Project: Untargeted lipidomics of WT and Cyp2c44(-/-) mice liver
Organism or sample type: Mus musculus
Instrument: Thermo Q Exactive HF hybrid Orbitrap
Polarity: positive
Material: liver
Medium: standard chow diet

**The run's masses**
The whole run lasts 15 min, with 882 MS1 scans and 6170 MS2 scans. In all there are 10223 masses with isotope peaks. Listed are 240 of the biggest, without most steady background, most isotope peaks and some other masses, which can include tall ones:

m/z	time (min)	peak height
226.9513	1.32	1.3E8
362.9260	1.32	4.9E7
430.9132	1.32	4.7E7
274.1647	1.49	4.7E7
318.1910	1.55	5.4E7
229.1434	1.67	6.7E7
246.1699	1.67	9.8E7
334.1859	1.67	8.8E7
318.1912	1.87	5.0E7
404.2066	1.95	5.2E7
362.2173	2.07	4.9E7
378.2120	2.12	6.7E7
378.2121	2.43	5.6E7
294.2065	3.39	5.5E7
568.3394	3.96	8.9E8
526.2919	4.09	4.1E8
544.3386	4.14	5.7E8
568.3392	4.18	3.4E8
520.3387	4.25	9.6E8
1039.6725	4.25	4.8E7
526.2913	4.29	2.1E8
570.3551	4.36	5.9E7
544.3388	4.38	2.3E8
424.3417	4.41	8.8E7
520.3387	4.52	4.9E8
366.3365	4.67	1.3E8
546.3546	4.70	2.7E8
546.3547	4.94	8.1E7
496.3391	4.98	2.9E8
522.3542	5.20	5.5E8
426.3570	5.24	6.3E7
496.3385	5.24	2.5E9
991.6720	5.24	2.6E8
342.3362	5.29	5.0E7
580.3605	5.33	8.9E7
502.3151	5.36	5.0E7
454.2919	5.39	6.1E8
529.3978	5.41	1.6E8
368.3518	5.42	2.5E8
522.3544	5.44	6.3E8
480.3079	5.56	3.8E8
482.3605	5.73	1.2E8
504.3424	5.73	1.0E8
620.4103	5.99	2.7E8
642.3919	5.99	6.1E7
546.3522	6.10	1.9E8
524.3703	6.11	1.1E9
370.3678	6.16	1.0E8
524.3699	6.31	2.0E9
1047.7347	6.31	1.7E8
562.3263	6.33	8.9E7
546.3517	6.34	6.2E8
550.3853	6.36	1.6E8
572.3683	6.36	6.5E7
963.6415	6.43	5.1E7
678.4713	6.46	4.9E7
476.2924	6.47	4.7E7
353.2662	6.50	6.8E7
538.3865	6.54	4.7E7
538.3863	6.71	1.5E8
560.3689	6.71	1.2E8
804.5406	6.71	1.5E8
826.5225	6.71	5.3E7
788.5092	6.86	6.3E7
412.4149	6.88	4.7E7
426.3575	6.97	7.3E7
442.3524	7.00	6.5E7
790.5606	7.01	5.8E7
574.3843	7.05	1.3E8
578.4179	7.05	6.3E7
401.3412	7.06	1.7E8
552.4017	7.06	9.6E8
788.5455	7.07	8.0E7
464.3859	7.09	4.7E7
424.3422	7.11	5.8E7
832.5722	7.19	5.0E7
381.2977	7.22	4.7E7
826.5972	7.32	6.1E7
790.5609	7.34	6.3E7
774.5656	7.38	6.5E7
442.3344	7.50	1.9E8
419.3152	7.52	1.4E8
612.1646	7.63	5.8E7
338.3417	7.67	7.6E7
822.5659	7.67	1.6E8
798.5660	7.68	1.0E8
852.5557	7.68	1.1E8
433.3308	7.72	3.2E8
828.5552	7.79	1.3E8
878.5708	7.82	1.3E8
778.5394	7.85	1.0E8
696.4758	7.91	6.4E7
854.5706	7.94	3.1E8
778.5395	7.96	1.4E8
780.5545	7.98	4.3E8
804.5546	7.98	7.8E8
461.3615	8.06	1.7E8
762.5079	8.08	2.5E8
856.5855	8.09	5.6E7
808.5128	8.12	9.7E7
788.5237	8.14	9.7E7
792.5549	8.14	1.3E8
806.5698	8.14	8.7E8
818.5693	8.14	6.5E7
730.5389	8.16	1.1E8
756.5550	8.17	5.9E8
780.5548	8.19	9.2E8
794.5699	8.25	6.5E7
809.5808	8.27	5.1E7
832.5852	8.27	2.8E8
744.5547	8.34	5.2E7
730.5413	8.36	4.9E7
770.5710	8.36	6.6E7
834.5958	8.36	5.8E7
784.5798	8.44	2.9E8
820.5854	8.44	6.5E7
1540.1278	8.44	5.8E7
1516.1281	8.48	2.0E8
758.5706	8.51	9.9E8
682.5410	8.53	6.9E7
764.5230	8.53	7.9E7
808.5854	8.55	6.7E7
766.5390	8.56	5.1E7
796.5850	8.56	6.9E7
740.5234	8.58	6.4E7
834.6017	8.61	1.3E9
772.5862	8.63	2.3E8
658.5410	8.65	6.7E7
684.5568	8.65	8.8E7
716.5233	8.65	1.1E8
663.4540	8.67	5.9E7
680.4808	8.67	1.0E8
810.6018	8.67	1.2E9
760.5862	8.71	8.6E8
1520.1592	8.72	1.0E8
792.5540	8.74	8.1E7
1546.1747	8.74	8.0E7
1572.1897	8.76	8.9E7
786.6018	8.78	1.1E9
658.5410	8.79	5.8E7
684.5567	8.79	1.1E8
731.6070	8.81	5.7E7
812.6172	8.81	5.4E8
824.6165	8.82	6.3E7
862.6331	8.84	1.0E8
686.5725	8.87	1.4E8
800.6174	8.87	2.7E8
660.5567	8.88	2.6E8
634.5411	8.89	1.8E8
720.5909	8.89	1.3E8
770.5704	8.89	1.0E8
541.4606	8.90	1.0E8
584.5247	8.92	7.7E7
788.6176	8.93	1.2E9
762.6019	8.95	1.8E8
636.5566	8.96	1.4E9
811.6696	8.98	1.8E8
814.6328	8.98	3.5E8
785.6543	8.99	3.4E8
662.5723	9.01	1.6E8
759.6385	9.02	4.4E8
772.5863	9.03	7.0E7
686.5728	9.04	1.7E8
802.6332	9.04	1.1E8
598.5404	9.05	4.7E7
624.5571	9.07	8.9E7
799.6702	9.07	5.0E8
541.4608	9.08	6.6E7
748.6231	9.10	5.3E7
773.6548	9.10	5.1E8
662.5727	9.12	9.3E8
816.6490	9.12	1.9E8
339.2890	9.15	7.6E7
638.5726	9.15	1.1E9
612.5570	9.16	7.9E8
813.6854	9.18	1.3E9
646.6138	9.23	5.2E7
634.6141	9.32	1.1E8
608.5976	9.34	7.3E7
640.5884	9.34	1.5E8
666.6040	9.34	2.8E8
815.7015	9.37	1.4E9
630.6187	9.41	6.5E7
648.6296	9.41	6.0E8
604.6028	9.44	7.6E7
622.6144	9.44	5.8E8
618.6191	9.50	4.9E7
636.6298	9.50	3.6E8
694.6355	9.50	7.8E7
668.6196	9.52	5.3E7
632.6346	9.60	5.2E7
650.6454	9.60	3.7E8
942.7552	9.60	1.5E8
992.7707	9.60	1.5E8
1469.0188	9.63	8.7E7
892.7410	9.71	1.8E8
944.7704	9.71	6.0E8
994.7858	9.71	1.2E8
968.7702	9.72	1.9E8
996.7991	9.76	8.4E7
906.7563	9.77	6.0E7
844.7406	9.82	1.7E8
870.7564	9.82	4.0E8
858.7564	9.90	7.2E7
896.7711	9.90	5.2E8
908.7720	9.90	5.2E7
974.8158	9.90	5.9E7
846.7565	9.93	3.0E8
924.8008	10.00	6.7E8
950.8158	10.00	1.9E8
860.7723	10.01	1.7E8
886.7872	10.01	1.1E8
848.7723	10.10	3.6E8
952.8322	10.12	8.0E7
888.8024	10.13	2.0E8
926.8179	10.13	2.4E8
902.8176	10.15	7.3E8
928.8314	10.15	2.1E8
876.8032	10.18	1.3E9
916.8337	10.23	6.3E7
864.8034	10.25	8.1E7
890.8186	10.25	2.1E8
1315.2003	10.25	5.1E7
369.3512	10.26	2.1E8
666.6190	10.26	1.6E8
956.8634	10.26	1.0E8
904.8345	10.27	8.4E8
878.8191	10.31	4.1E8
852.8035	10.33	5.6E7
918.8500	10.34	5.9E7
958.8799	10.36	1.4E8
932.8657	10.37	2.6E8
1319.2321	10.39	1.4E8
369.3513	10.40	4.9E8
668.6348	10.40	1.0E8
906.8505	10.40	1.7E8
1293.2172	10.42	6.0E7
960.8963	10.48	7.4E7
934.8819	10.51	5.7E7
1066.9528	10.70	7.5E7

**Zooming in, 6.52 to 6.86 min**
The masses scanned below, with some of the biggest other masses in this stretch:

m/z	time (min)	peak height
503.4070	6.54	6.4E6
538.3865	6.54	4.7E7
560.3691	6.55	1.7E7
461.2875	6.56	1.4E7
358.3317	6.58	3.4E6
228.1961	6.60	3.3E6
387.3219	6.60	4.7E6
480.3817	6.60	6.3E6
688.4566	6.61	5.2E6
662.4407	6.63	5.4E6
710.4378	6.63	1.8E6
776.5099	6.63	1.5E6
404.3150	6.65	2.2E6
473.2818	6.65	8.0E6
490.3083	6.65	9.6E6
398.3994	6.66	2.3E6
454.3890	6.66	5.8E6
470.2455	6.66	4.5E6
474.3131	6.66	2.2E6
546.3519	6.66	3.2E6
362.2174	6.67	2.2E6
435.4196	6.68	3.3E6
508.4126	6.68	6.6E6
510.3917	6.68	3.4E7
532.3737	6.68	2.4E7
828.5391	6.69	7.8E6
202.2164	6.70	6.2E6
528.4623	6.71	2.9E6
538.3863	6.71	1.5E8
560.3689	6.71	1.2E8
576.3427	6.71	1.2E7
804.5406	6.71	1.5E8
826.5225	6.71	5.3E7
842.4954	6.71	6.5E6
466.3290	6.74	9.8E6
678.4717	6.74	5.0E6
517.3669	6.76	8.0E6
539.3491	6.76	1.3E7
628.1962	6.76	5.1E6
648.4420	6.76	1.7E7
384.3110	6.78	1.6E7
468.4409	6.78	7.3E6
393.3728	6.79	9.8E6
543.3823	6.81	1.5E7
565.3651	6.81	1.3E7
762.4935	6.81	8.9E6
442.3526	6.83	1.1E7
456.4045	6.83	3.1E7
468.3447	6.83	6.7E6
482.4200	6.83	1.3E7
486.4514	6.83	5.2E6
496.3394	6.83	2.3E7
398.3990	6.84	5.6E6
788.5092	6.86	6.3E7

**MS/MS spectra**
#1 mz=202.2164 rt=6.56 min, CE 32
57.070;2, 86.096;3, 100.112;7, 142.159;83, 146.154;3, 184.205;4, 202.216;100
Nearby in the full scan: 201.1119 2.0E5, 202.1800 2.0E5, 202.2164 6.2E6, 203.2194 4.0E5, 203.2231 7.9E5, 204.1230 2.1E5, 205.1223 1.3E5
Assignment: Ion C12H28NO+, likely [M+H]+ of C12H27NO; structure open.
Annotated peaks:
  100.112 C6H14N+
  142.159 C9H20N+ loss of C3H8O
  184.205 C12H26N+ loss of H2O
  202.216 C12H28NO+ (precursor)
Ranked candidates for C12H27NO [M+H]+:
  4-(dibutylamino)butan-2-ol, CCCCN(CCCC)CCC(C)O (in silico), p=0.16
  other, p=0.84

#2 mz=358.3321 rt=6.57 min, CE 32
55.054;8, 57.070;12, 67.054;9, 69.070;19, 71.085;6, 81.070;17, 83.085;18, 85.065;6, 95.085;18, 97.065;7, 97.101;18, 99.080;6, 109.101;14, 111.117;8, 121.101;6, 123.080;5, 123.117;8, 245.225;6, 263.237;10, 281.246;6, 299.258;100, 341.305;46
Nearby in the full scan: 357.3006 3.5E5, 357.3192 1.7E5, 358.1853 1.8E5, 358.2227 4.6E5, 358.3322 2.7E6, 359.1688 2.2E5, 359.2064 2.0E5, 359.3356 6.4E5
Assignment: Composition C21H44NO3+; not identified further.
Annotated peaks:
  55.054 C4H7+
  57.070 C4H9+
  67.054 C5H7+
  69.070 C5H9+
  71.085 C5H11+
  81.070 C6H9+
  83.085 C6H11+
  85.065 C5H9O+
  95.085 C7H11+
  97.065 C6H9O+
  97.101 C7H13+
  99.080 C6H11O+
  109.101 C8H13+
  111.117 C8H15+
  245.225 C18H29+
  263.237 C18H31O+
  281.246 C18H33O2+
  299.258 C18H35O3+ loss of C3H9N
  341.305 C21H41O3+ loss of NH3

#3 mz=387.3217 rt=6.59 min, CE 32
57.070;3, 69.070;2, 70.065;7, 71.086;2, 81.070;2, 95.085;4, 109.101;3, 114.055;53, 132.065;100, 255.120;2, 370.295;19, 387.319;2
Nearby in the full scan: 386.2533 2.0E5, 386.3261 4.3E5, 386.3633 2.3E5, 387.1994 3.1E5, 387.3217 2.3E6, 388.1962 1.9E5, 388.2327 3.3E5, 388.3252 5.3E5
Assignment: Ion C21H43N2O4+, likely [M+NH4]+ of C21H39NO4; structure open.
Annotated peaks:
  70.065 C4H8N+
  114.055 C5H8NO2+
  132.065 C5H10NO3+
  370.295 C21H40NO4+ loss of NH3
  387.319 C21H43N2O4+ (precursor)

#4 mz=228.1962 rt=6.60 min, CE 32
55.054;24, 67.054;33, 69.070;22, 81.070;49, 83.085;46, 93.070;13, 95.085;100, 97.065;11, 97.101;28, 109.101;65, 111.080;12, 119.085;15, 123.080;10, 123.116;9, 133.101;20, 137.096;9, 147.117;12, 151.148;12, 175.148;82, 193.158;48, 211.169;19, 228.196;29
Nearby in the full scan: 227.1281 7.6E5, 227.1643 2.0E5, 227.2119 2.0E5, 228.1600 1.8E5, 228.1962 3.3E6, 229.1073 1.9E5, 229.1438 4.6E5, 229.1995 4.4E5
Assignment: Composition C13H26NO2+; not identified further.
Annotated peaks:
  55.054 C4H7+
  67.054 C5H7+
  69.070 C5H9+
  81.070 C6H9+
  83.085 C6H11+
  93.070 C7H9+
  95.085 C7H11+
  97.065 C6H9O+
  97.101 C7H13+
  109.101 C8H13+
  111.080 C7H11O+
  119.085 C9H11+
  133.101 C10H13+
  147.117 C11H15+
  151.148 C11H19+ loss of C2H7NO2
  175.148 C13H19+ loss of 2 H2O + NH3
  193.158 C13H21O+ loss of H2O + NH3
  211.169 C13H23O2+ loss of NH3
  228.196 C13H26NO2+ (precursor)

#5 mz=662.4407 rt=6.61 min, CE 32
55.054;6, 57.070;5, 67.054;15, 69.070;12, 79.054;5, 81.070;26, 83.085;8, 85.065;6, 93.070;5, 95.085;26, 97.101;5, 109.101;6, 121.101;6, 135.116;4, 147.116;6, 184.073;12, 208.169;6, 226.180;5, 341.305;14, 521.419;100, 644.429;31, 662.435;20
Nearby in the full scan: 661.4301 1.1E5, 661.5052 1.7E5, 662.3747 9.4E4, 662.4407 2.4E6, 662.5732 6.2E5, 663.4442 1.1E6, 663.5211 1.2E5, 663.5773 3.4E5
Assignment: Precursor loses H2O to 644.429, C2H8NO4P to 521.419. Candidate ion formulas, none certain: C34H65NO9P+, score 0.55; C41H60NO6+, score 0.37. The first would be C34H64NO9P as [M+H]+. Under C34H65NO9P+: fragment formulas: 644.429 C34H63NO8P+, 521.419 C32H57O5+, 341.305 C21H41O3+, 226.180 C13H24NO2+, 208.169 C13H22NO+, 184.073 C5H15NO4P+, 147.116 C11H15+, 135.116 C10H15+, 109.101 C8H13+, 97.101 C7H13+, 95.085 C7H11+, 93.070 C7H9+, 85.065 C5H9O+, 83.085 C6H11+, 81.070 C6H9+, 79.054 C6H7+, 69.070 C5H9+, 67.054 C5H7+, 57.070 C4H9+, 55.054 C4H7+. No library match.

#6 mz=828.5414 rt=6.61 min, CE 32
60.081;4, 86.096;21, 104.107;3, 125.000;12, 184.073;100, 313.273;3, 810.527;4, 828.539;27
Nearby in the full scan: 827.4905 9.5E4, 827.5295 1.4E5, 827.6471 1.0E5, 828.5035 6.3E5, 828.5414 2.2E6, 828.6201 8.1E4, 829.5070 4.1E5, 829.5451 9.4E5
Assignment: Ion C44H79NO11P+, likely [M+H]+ of C44H78NO11P; structure open.
Annotated peaks:
  60.081 C3H10N+
  86.096 C5H12N+
  125.000 C2H6O4P+
  184.073 C5H15NO4P+
  828.539 C44H79NO11P+ (precursor)
Ranked candidates for C44H78NO11P [M+H]+:
  CCCCCC=CCC1C(=CC2OC2CCCC(=O)OC(COC(=O)CCCCCCCCCCCCCCC)COP(=O)([O-])OCC[N+](C)(C)C)C(=O)CC1O, p=0.46
  CCCCCCCCCCCCCCCC(=O)OCC(COP(=O)([O-])OCC[N+](C)(C)C)OC(=O)CCCC=CCC1OC1C=C1C(=O)CC(O)C1CCCCC, p=0.04
  CCCCCC=CCC1OC1C=C1C(=O)CC(O)C1CCCC(=O)OC(COC(=O)CCCCCCCCCCCCCCC)COP(=O)([O-])OCC[N+](C)(C)C, p=0.04
  other, p=0.46

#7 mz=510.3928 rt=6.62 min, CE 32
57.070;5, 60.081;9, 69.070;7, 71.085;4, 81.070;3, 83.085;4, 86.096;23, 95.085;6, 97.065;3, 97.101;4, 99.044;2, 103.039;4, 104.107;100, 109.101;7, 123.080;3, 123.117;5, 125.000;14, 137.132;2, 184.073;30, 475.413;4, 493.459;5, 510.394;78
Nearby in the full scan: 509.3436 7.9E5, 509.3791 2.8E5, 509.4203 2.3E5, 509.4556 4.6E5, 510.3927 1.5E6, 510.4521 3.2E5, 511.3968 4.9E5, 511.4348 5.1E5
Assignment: [M+H]+ of C26H56NO6P. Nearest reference: LPC O-18:0; the fit is partial. The spectrum gives chain length, not branching or attachment site.
Annotated peaks:
  57.070 C4H9+
  60.081 C3H10N+
  71.085 C5H11+
  86.096 C5H12N+
  104.107 C5H14NO+
  125.000 C2H6O4P+
  184.073 C5H15NO4P+
  510.394 C26H57NO6P+ (precursor)

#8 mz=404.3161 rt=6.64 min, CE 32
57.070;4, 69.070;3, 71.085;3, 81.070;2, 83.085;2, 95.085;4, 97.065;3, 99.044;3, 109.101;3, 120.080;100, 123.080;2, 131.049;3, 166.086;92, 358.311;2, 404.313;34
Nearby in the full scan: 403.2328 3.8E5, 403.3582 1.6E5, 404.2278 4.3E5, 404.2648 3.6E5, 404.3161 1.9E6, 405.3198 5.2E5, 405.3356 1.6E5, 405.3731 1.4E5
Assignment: Likely Phe-C16:0, CCCCCCCCCCCCCCCC(=O)NC(Cc1ccccc1)C(=O)O or a close isomer (C25H41NO3, [M+H]+). Class: Carboxylic acids and derivatives.
Annotated peaks:
  95.085 C7H11+
  120.080 C8H10N+
  166.086 C9H12NO2+
  404.313 C25H42NO3+ (precursor)

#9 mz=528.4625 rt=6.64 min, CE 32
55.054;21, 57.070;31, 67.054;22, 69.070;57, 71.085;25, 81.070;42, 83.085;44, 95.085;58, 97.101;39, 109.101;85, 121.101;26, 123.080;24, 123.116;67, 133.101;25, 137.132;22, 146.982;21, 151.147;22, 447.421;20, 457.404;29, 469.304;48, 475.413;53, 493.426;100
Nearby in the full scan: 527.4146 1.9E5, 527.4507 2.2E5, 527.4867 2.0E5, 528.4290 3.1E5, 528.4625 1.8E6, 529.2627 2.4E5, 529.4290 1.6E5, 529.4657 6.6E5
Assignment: Ion C31H62NO5+, likely [M+NH4]+ of C31H58O5; structure open.
Annotated peaks:
  55.054 C4H7+
  57.070 C4H9+
  67.054 C5H7+
  69.070 C5H9+
  71.085 C5H11+
  81.070 C6H9+
  83.085 C6H11+
  95.085 C7H11+
  97.101 C7H13+
  109.101 C8H13+
  133.101 C10H13+
  137.132 C10H17+
  151.147 C11H19+
  447.421 C30H55O2+
  457.404 C31H53O2+
  475.413 C31H55O3+ loss of 2 H2O + NH3
  493.426 C31H57O4+ loss of H2O + NH3

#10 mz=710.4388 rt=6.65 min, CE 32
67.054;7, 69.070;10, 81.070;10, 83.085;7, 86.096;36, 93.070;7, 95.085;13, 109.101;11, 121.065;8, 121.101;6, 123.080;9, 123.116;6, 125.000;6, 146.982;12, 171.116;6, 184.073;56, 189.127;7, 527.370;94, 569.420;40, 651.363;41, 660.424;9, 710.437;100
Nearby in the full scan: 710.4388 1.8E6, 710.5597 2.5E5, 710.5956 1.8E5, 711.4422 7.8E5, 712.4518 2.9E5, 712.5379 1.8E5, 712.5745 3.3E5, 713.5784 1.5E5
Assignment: Ion formula probably C36H66NNaO9P+. This ion alone may not settle the call.
Annotated peaks:
  67.054 C5H7+
  69.070 C5H9+
  81.070 C6H9+
  83.085 C6H11+
  86.096 C5H12N+
  93.070 C7H9+
  95.085 C7H11+
  109.101 C8H13+
  121.065 C8H9O+
  146.982 C2H5NaO4P+
  171.116 C13H15+
  189.127 C13H17O+
  651.363 C33H57NaO9P+ loss of C3H9N
  710.437 C36H66NNaO9P+ (precursor)

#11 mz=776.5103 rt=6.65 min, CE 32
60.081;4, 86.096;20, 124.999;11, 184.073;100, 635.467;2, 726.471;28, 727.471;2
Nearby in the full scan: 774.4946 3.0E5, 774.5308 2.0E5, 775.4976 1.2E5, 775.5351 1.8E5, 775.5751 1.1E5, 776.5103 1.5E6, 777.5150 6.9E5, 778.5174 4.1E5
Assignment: Ion formula probably C40H75NO11P+. Class: Glycerophospholipids.
Annotated peaks:
  60.081 C3H10N+
  86.096 C5H12N+
  124.999 C2H6O4P+
  184.073 C5H15NO4P+
  726.471 C39H69NO9P+
Ranked candidates for C40H74NO11P [M+H]+:
  CCCCCCCCCCCCCC(=O)OCC(COP(=O)([O-])OCC[N+](C)(C)C)OC(=O)CC=CCC1C(O)CC(O)C1C=CC(O)CCCCC, p=0.07
  CCCCCCCCCCCCCC(=O)OC(COC(=O)CC=CCC1C(O)CC(O)C1C=CC(O)CCCCC)COP(=O)([O-])OCC[N+](C)(C)C, p=0.05
  other, p=0.88

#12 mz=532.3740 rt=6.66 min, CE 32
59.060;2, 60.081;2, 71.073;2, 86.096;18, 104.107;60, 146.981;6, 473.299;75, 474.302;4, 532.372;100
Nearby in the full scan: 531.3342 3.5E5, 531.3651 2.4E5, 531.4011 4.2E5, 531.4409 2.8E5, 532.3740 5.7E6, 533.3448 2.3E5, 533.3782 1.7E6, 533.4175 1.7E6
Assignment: Appears at about the same time as scan 7, and together they fit one molecule, C26H56NO6P, as [M+H]+ there and [M+Na]+ here. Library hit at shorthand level: LPC O-18:0 | C26H56NO6P | [M+Na]+. The spectrum gives chain length, not branching or attachment site.
Annotated peaks:
  86.096 C5H12N+
  104.107 C5H14NO+
  146.981 C2H5NaO4P+
  473.299 C23H47NaO6P+ loss of C3H9N
  532.372 C26H56NNaO6P+ (precursor)

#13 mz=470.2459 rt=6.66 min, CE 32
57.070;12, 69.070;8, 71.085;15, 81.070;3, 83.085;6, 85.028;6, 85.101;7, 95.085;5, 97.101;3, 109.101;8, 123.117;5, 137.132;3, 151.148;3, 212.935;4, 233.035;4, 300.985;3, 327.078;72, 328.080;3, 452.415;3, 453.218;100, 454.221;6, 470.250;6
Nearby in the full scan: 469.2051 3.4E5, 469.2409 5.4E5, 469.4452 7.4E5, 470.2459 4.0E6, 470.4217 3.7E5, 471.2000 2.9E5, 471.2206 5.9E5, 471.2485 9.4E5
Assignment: Ion C27H37NO4P+, likely [M+NH4]+ of C27H33O4P; structure open.
Annotated peaks:
  57.070 C4H9+
  69.070 C5H9+
  71.085 C5H11+
  83.085 C6H11+
  85.101 C6H13+
  95.085 C7H11+
  109.101 C8H13+
  327.078 C18H16O4P+
  453.218 C27H34O4P+ loss of NH3
  470.250 C27H37NO4P+ (precursor)

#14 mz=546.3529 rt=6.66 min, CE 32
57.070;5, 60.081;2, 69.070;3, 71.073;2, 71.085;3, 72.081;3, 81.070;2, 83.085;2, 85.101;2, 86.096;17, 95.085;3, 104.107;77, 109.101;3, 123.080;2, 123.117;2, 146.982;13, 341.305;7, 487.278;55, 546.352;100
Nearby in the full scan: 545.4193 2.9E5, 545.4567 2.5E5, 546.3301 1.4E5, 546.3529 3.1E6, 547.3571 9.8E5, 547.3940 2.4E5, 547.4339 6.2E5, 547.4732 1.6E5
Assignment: C26H54NO7P, seen as [M+Na]+: LPC 18:0. Branching and the place of the chain on the backbone are not determined.
Annotated peaks:
  81.070 C6H9+
  85.101 C6H13+
  86.096 C5H12N+
  95.085 C7H11+
  104.107 C5H14NO+
  109.101 C8H13+
  146.982 C2H5NaO4P+
  341.305 C21H41O3+
  487.278 C23H45NaO7P+ loss of C3H9N
  546.352 C26H54NNaO7P+ (precursor)

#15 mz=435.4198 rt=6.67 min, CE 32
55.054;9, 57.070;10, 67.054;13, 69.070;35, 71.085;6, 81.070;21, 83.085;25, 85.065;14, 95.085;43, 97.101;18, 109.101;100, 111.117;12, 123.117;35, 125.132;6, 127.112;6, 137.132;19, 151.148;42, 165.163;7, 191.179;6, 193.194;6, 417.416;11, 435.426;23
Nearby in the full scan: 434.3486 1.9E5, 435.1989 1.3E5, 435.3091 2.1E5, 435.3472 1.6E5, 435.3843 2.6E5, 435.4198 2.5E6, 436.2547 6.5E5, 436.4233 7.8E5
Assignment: Ion C29H55O2+, likely [M+H]+ of C29H54O2; structure open.
Annotated peaks:
  55.054 C4H7+
  57.070 C4H9+
  67.054 C5H7+
  69.070 C5H9+
  71.085 C5H11+
  81.070 C6H9+
  83.085 C6H11+
  85.065 C5H9O+
  95.085 C7H11+
  97.101 C7H13+
  109.101 C8H13+
  111.117 C8H15+
  125.132 C9H17+
  127.112 C8H15O+
  137.132 C10H17+
  151.148 C11H19+
  165.163 C12H21+
  191.179 C14H23+
  193.194 C14H25+

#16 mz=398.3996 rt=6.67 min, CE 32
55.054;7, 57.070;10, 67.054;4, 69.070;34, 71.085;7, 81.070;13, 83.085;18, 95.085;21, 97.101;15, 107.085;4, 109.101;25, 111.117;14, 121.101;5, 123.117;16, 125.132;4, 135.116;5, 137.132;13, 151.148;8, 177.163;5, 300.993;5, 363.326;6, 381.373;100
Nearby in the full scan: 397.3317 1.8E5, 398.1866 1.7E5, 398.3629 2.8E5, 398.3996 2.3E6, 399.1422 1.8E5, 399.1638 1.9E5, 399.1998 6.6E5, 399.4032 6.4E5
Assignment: Ion C25H52NO2+, likely [M+NH4]+ of C25H48O2; structure open.
Annotated peaks:
  55.054 C4H7+
  57.070 C4H9+
  69.070 C5H9+
  71.085 C5H11+
  81.070 C6H9+
  83.085 C6H11+
  95.085 C7H11+
  97.101 C7H13+
  107.085 C8H11+
  109.101 C8H13+
  111.117 C8H15+
  125.132 C9H17+
  135.116 C10H15+
  137.132 C10H17+
  151.148 C11H19+
  177.163 C13H21+
  381.373 C25H49O2+ loss of NH3

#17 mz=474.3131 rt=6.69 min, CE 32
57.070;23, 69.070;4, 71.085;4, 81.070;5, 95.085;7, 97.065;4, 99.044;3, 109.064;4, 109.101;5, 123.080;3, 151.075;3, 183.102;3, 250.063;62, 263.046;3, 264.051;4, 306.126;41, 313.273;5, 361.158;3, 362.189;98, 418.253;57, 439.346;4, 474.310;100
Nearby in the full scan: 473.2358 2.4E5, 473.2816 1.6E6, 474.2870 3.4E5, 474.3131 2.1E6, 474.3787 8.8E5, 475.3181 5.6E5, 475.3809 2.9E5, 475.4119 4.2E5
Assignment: Ion formula probably C28H45NO3P+.
Annotated peaks:
  57.070 C4H9+
  69.070 C5H9+
  81.070 C6H9+
  95.085 C7H11+
  109.101 C8H13+
  250.063 C12H13NO3P+
  306.126 C16H21NO3P+
  362.189 C20H29NO3P+
  474.310 C28H45NO3P+ (precursor)
Ranked candidates for C28H44NO3P [M+H]+:
  CC(C)(C)c1ccc(OP(N)(=O)Oc2ccc(C(C)(C)C)cc2C(C)(C)C)c(C(C)(C)C)c1 (in silico), p=0.18
  other, p=0.82

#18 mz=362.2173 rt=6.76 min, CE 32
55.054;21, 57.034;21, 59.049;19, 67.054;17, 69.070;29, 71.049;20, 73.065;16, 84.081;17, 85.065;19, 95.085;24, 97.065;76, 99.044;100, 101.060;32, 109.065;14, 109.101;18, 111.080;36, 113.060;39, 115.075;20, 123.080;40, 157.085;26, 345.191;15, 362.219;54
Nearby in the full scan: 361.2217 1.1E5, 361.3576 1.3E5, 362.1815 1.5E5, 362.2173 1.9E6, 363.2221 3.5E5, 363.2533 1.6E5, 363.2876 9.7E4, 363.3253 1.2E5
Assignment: Composition C17H32NO7+; not identified further.
Annotated peaks:
  55.054 C4H7+
  57.034 C3H5O+
  59.049 C3H7O+
  67.054 C5H7+
  69.070 C5H9+
  71.049 C4H7O+
  73.065 C4H9O+
  85.065 C5H9O+
  95.085 C7H11+
  97.065 C6H9O+
  99.044 C5H7O2+
  101.060 C5H9O2+
  109.065 C7H9O+
  109.101 C8H13+
  111.080 C7H11O+
  113.060 C6H9O2+
  115.075 C6H11O2+
  157.085 C8H13O3+
  345.191 C17H29O7+ loss of NH3
  362.219 C17H32NO7+ (precursor)

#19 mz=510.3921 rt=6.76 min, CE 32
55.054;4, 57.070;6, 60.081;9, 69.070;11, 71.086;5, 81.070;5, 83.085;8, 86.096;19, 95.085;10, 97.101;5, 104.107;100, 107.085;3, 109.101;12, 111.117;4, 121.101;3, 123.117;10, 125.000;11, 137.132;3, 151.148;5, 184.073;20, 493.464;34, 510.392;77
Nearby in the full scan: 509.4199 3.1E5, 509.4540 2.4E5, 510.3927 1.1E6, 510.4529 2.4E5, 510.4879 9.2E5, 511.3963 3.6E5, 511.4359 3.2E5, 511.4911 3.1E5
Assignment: Elutes with scan 12, and together they fit one molecule, C26H56NO6P, as [M+Na]+ there and [M+H]+ here. Tentatively the lipid LPC O-18:0 (C26H56NO6P, [M+H]+). The spectrum may be mixed.
Annotated peaks:
  57.070 C4H9+
  60.081 C3H10N+
  69.070 C5H9+
  71.086 C5H11+
  81.070 C6H9+
  83.085 C6H11+
  86.096 C5H12N+
  95.085 C7H11+
  97.101 C7H13+
  104.107 C5H14NO+
  109.101 C8H13+
  125.000 C2H6O4P+
  151.148 C11H19+
  184.073 C5H15NO4P+
  510.392 C26H57NO6P+ (precursor)

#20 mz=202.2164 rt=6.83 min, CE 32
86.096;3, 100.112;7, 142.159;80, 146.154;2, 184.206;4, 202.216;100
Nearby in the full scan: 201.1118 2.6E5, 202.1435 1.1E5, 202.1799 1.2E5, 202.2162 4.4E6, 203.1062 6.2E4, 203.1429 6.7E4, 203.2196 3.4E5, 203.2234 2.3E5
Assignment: Composition C12H28NO+; not identified further.
Annotated peaks:
  100.112 C6H14N+
  142.159 C9H20N+ loss of C3H8O
  184.206 C12H26N+ loss of H2O
  202.216 C12H28NO+ (precursor)

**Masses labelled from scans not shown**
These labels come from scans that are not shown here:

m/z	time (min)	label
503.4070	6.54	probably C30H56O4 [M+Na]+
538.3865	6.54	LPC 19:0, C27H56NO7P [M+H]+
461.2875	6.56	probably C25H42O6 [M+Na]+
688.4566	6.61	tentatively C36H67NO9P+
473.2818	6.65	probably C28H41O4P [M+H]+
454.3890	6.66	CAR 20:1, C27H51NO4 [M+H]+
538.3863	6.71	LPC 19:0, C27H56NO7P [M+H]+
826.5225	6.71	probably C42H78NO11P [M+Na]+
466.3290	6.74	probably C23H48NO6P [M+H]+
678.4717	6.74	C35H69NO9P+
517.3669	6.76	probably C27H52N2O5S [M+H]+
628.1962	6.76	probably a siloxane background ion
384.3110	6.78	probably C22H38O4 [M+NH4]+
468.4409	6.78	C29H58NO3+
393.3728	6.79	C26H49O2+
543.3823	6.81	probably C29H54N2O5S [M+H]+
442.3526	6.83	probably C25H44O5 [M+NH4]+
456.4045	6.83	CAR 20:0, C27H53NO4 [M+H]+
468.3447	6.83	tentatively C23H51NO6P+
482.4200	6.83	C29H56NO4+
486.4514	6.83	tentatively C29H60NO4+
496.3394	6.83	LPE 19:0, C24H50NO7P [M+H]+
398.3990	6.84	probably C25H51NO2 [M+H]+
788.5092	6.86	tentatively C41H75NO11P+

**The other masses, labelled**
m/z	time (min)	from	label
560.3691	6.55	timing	probably [M+Na]+ of the molecule that gives 538.3865 (LPC 19:0)
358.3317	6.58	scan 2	C21H44NO3+
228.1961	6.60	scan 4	C13H26NO2+
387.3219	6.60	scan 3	probably C21H39NO4 [M+NH4]+
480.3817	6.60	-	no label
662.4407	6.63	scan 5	no label
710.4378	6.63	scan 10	tentatively C36H66NNaO9P+
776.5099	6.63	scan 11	tentatively C40H75NO11P+
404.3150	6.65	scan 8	likely Phe-C16:0 or an isomer, C25H41NO3 [M+H]+
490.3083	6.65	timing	probably [M+NH4]+ of the molecule that gives 473.2818 (C28H41O4P)
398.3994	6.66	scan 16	probably C25H48O2 [M+NH4]+
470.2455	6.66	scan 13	probably C27H33O4P [M+NH4]+
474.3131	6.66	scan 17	tentatively C28H45NO3P+
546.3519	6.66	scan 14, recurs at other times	putatively LPC 18:0, C26H54NO7P [M+Na]+ (perhaps background, or a peak's tail)
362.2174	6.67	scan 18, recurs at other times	C17H32NO7+ (perhaps background, or a peak's tail)
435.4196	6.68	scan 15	probably C29H54O2 [M+H]+
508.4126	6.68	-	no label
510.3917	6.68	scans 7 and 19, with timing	probably [M+H]+ of the molecule that gives 532.3737 (putatively LPC O-18:0)
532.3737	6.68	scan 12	putatively LPC O-18:0, C26H56NO6P [M+Na]+
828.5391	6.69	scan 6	probably C44H78NO11P [M+H]+
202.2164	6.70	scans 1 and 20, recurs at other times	probably C12H27NO [M+H]+ (perhaps background, or a peak's tail)
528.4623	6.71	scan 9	probably C31H58O5 [M+NH4]+
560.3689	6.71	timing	probably [M+Na]+ of the molecule that gives 538.3863 (LPC 19:0)
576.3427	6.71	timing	probably [M+K]+ of the molecule that gives 538.3863 (LPC 19:0)
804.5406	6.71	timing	probably [M+H]+ of the molecule that gives 826.5225 (C42H78NO11P)
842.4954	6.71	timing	probably [M+K]+ of the molecule that gives 826.5225 (C42H78NO11P)
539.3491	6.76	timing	probably [M+Na]+ of the molecule that gives 517.3669 (C27H52N2O5S)
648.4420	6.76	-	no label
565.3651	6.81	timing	probably [M+Na]+ of the molecule that gives 543.3823 (C29H54N2O5S)
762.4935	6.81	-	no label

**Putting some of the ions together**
- At 6.54 min, 2 masses probably come from one molecule, LPC 19:0 (C27H56NO7P): 538.3865 [M+H]+ and 560.3691 [M+Na]+.
- At 6.65 min, 2 masses probably come from one molecule, C28H41O4P: 473.2818 [M+H]+ and 490.3083 [M+NH4]+.
- At 6.68 min, 2 masses probably come from one molecule, putatively LPC O-18:0 (C26H56NO6P): 532.3737 [M+Na]+ and 510.3917 [M+H]+.
- At 6.71 min, 3 masses probably come from one molecule, LPC 19:0 (C27H56NO7P): 538.3863 [M+H]+, 560.3689 [M+Na]+ and 576.3427 [M+K]+.
- At 6.71 min, 3 masses probably come from one molecule, C42H78NO11P: 826.5225 [M+Na]+, 804.5406 [M+H]+ and 842.4954 [M+K]+.
- At 6.76 min, 2 masses probably come from one molecule, C27H52N2O5S: 517.3669 [M+H]+ and 539.3491 [M+Na]+.
- At 6.81 min, 2 masses probably come from one molecule, C29H54N2O5S: 543.3823 [M+H]+ and 565.3651 [M+Na]+.